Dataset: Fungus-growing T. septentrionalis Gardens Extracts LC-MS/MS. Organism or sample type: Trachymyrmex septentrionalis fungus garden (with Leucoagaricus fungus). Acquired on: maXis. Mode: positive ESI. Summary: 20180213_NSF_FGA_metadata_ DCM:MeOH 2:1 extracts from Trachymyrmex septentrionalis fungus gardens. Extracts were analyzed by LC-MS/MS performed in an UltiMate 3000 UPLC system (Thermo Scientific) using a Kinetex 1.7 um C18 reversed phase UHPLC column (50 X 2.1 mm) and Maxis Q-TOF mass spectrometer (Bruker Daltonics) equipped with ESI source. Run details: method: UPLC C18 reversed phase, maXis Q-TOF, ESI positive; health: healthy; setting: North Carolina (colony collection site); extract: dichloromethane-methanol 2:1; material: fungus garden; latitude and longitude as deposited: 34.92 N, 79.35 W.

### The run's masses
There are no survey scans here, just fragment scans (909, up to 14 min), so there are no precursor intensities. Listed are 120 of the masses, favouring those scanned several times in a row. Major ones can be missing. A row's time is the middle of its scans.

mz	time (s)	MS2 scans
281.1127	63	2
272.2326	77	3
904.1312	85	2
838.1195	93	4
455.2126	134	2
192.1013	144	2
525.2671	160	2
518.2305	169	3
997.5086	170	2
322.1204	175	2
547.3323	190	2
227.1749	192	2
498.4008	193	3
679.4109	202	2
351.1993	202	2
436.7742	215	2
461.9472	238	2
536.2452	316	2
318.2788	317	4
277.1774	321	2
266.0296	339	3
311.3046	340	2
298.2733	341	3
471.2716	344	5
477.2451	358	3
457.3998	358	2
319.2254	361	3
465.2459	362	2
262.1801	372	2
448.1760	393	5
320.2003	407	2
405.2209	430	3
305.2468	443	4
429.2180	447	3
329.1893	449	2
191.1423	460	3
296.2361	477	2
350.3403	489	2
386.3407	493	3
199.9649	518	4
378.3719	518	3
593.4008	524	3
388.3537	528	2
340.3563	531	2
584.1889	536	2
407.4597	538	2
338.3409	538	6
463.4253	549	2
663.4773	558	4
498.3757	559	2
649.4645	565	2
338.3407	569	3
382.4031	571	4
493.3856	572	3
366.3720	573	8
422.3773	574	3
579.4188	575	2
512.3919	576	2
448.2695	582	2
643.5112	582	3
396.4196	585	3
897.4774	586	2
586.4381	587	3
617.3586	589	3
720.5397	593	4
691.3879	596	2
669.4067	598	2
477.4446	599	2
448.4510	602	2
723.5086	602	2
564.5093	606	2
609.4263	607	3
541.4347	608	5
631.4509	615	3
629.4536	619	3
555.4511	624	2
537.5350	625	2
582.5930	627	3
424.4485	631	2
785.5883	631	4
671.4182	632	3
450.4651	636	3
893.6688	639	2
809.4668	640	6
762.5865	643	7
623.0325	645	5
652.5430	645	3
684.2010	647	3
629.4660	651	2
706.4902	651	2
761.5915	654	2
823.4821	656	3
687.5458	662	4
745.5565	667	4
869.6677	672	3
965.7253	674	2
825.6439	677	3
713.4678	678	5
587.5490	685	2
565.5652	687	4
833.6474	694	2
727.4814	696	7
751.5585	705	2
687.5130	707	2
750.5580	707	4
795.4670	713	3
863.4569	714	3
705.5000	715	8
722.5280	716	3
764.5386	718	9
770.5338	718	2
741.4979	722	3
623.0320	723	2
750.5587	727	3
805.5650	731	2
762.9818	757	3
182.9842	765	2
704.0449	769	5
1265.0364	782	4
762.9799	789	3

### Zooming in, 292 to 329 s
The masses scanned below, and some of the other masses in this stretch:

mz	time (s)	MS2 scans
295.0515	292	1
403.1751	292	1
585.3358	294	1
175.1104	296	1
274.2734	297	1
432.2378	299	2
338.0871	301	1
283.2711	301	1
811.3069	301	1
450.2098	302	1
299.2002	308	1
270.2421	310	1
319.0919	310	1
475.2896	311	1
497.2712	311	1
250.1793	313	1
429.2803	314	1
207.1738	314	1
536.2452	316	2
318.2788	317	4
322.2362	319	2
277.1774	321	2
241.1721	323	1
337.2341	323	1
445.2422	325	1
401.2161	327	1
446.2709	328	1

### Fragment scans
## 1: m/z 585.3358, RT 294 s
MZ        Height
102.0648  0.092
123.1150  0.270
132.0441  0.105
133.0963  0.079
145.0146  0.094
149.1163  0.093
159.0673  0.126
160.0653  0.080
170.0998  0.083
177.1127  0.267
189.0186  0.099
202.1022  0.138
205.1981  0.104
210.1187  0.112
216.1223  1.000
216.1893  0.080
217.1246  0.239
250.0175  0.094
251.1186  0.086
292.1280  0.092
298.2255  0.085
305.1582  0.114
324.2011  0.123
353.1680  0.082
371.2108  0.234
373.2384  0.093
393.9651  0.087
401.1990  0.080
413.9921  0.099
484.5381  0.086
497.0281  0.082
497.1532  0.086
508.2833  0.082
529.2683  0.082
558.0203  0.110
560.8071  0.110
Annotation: By mass alone: 149.1163 C7H17O3+, 133.0963 C5H13N2O2+. Formula: undetermined. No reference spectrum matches.

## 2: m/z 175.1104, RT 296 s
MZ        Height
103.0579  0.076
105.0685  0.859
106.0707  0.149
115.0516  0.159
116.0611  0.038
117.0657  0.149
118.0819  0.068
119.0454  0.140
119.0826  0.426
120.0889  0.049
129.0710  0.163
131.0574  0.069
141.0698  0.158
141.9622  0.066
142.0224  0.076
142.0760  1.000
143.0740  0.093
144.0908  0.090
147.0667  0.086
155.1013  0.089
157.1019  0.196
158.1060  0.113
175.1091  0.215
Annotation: By mass alone: 129.0710 C10H9+. Formula: undetermined. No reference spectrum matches.

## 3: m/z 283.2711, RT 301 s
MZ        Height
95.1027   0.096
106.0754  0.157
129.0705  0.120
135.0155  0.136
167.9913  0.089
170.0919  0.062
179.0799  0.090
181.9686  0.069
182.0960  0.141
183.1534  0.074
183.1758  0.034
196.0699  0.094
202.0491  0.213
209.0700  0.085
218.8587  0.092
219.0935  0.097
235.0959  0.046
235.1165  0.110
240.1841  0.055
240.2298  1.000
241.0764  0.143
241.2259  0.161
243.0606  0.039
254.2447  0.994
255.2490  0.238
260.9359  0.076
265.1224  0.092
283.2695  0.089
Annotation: Losses from the precursor: C3H6 to 241.2259. Formula: undetermined. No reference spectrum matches.

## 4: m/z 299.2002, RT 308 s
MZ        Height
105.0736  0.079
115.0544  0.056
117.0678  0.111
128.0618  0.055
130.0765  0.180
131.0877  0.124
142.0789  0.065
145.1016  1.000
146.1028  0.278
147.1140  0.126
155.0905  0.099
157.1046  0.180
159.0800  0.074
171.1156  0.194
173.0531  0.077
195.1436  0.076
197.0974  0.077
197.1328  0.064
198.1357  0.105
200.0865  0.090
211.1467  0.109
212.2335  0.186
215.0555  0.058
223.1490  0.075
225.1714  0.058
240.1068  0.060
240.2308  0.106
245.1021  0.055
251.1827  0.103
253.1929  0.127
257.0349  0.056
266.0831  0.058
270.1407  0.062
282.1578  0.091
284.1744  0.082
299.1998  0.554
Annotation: Ion formula C20H27O2+; adduct and structure open.

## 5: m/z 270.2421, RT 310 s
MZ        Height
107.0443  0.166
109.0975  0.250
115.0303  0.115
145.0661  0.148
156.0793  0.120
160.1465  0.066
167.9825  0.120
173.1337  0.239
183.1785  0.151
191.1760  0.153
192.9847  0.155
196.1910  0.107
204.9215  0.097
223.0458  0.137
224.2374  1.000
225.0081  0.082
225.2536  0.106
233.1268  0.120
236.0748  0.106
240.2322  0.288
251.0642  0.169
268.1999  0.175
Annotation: Ion formula C16H32NO2+; adduct and structure open. Some main peaks are unassigned, so the spectrum may be mixed.

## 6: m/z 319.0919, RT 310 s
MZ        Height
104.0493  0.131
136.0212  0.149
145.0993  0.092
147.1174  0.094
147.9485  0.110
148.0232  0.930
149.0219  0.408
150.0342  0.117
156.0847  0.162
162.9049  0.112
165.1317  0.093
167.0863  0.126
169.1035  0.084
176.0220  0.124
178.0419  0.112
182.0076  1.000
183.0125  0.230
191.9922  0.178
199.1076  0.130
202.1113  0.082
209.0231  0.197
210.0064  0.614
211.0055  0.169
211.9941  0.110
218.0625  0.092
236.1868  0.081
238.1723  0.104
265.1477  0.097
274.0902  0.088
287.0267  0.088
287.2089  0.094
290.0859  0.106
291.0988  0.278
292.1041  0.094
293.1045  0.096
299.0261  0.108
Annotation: Losses from the precursor: CO to 291.0988. By mass alone: 104.0493 C7H6N+. Formula: undetermined. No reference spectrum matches.

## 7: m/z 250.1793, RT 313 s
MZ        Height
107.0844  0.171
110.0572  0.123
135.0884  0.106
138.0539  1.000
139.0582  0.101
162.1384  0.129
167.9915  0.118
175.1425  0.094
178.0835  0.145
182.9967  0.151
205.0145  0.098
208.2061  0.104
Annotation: Formula candidates: C15H24NO2+, score 0.22. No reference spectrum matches.

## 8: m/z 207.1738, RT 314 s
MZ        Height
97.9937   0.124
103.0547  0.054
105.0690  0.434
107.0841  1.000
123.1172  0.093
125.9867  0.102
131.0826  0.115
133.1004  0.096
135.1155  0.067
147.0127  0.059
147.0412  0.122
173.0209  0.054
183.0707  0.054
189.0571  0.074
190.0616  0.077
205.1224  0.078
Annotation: Ion formula C14H23O+; adduct and structure open.

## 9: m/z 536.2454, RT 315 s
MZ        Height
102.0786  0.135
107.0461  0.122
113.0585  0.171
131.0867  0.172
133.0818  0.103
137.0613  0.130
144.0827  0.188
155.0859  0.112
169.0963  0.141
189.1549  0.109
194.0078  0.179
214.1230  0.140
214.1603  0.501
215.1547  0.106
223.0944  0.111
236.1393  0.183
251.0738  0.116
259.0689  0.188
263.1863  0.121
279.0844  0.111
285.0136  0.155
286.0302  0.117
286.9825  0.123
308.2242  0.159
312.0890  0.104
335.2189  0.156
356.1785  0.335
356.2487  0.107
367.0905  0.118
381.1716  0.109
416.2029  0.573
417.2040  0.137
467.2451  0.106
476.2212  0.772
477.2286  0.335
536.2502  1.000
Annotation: By mass alone: 155.0859 C12H11+, 131.0867 C10H11+. Formula: undetermined. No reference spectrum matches.

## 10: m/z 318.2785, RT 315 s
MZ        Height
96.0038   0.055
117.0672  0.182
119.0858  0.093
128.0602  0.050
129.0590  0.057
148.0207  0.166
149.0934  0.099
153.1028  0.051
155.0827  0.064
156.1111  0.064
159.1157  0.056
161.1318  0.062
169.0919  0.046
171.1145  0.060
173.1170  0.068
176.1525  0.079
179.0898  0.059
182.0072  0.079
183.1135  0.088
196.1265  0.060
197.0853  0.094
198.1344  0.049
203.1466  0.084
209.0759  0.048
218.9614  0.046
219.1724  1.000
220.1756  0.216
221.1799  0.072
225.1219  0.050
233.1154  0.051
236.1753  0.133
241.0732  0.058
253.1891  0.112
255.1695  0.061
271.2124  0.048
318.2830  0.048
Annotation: Ion formula C21H36NO+; adduct and structure open.

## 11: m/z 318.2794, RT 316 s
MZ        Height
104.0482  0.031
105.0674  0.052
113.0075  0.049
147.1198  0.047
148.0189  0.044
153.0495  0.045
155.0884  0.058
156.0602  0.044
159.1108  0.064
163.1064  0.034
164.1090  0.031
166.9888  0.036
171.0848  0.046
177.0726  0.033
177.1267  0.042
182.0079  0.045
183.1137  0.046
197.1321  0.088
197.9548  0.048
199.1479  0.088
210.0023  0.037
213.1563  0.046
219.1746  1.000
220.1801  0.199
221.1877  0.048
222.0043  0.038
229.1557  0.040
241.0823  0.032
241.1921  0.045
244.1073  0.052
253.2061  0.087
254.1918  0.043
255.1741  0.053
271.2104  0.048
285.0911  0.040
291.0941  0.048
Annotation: Ion formula C21H36NO+; adduct and structure open. (p = 0.97).
Assigned peaks: 177.1267 C12H17O+ loss of C9H19N | 219.1746 C15H23O+ loss of C6H13N

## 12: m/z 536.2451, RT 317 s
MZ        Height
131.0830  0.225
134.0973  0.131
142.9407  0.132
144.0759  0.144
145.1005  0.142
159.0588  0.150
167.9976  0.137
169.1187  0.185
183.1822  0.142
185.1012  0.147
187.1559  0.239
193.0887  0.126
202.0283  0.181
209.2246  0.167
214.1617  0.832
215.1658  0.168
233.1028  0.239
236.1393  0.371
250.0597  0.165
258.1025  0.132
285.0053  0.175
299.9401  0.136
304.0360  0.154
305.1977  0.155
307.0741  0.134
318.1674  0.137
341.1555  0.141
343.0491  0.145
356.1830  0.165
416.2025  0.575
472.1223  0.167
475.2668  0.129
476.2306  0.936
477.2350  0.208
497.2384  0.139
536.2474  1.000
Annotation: Losses from the precursor: C6H12O6 to 356.1830. By mass alone: 144.0759 C5H10N3O2+, 134.0973 C9H12N+. Formula: undetermined. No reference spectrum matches.

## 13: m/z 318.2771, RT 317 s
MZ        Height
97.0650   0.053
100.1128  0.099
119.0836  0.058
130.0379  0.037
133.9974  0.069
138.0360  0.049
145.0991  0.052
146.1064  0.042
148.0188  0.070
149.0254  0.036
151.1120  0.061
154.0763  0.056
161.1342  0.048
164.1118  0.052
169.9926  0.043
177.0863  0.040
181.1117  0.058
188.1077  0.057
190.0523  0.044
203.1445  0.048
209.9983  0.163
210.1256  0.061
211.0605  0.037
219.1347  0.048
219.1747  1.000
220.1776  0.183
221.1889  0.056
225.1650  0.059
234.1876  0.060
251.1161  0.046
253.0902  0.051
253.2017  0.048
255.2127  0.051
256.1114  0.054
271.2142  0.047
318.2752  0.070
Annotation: Ion formula probably C21H36NO+. (p = 0.59).
Assigned peaks: 97.0650 C6H9O+ | 100.1128 C6H14N+ | 151.1120 C10H15O+ loss of C11H21N | 203.1445 C14H19O+ loss of C7H17N | 219.1747 C15H23O+ loss of C6H13N | 221.1889 C15H25O+ loss of C6H11N | 255.2127 C19H27+

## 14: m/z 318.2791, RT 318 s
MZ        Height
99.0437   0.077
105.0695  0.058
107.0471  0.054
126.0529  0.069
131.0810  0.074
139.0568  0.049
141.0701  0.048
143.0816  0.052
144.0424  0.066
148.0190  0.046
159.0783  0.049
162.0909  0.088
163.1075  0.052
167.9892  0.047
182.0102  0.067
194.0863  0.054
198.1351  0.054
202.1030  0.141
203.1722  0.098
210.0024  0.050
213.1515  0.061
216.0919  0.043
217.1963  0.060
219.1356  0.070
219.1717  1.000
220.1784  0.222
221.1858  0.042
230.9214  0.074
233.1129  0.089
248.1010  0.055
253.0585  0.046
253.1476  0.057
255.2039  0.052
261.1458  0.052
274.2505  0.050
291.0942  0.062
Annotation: Ion formula probably C21H36NO+. Some main peaks are unassigned, so the spectrum may be mixed.

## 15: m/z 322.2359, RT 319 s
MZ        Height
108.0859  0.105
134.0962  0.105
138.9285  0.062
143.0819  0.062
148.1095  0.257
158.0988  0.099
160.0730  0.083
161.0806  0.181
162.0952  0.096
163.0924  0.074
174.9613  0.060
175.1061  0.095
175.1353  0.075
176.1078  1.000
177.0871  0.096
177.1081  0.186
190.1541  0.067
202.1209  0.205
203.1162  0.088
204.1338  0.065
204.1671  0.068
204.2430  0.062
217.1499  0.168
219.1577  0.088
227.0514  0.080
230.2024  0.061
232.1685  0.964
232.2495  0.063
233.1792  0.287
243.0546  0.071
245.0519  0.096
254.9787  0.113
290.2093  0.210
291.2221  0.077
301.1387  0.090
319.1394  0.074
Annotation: Ion formula probably C19H32NO3+. (p = 0.65).
Assigned peaks: 134.0962 C9H12N+ loss of C10H20O3 | 176.1078 C11H14NO+ loss of C8H18O2 | 232.1685 C15H22NO+ loss of C4H10O2 | 233.1792 C15H23NO+•

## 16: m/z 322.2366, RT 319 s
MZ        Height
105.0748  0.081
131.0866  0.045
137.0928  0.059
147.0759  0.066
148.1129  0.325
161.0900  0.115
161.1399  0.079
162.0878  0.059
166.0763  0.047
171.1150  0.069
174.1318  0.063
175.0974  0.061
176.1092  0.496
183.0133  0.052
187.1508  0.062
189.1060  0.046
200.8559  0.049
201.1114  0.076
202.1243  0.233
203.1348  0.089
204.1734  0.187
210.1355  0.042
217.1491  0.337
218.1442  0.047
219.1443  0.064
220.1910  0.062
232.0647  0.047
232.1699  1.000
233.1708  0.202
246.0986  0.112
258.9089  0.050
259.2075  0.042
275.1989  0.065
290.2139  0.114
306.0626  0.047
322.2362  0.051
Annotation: Likely formula C19H31NO3 ([M+H]+, ion C19H32NO3+). (p = 0.85).
Assigned peaks: 131.0866 C10H11+ loss of C9H21NO3 | 148.1129 C10H14N+ loss of C9H18O3 | 204.1734 C14H22N+ loss of C5H10O3 | 220.1910 C11H26NO3+ loss of C8H6 | 232.1699 C15H22NO+ loss of C4H10O2 | 259.2075 C18H27O+ loss of CH5NO2 | 275.1989 C18H27O2+ loss of CH5NO | 290.2139 C18H28NO2+ loss of CH4O | 322.2362 C19H32NO3+ precursor

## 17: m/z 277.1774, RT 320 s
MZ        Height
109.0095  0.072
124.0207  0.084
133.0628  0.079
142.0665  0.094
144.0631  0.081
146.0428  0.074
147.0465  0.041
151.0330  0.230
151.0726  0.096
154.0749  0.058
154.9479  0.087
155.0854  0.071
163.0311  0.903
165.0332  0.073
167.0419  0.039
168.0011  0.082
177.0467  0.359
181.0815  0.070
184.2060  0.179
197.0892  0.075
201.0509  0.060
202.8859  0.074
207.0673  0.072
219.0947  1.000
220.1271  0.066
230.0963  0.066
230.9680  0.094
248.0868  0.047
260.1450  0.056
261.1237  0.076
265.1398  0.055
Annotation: Formula: undetermined. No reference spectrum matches.

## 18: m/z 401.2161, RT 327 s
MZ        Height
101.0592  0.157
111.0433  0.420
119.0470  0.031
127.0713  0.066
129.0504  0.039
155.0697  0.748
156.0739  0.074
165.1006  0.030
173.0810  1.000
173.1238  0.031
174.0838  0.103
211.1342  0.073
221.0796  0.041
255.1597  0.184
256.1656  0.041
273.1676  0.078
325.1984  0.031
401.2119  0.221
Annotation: Ion formula probably C20H33O8+. (p = 0.54).
Assigned peaks: 101.0592 C5H9O2+ | 111.0433 C6H7O2+ | 155.0697 C8H11O3+ | 173.0810 C8H13O4+ | 211.1342 C12H19O3+ loss of C8H14O5 | 255.1597 C14H23O4+ loss of C6H10O4

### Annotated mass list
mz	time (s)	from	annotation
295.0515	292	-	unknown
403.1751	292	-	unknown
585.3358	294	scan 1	unknown
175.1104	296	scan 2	unknown
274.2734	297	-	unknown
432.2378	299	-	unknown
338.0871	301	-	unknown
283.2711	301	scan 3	unknown
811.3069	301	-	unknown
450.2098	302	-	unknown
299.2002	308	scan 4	probably C20H27O2+
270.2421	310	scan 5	probably C16H32NO2+ (the spectrum may be mixed)
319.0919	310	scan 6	unknown
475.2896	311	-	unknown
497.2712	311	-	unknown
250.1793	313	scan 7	unknown
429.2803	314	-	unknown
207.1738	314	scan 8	probably C14H23O+
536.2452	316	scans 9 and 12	unknown
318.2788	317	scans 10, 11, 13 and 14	probably C21H36NO+
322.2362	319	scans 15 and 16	probably C19H31NO3 [M+H]+
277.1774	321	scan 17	unknown
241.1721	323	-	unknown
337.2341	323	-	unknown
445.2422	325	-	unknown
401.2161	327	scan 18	tentatively C20H33O8+
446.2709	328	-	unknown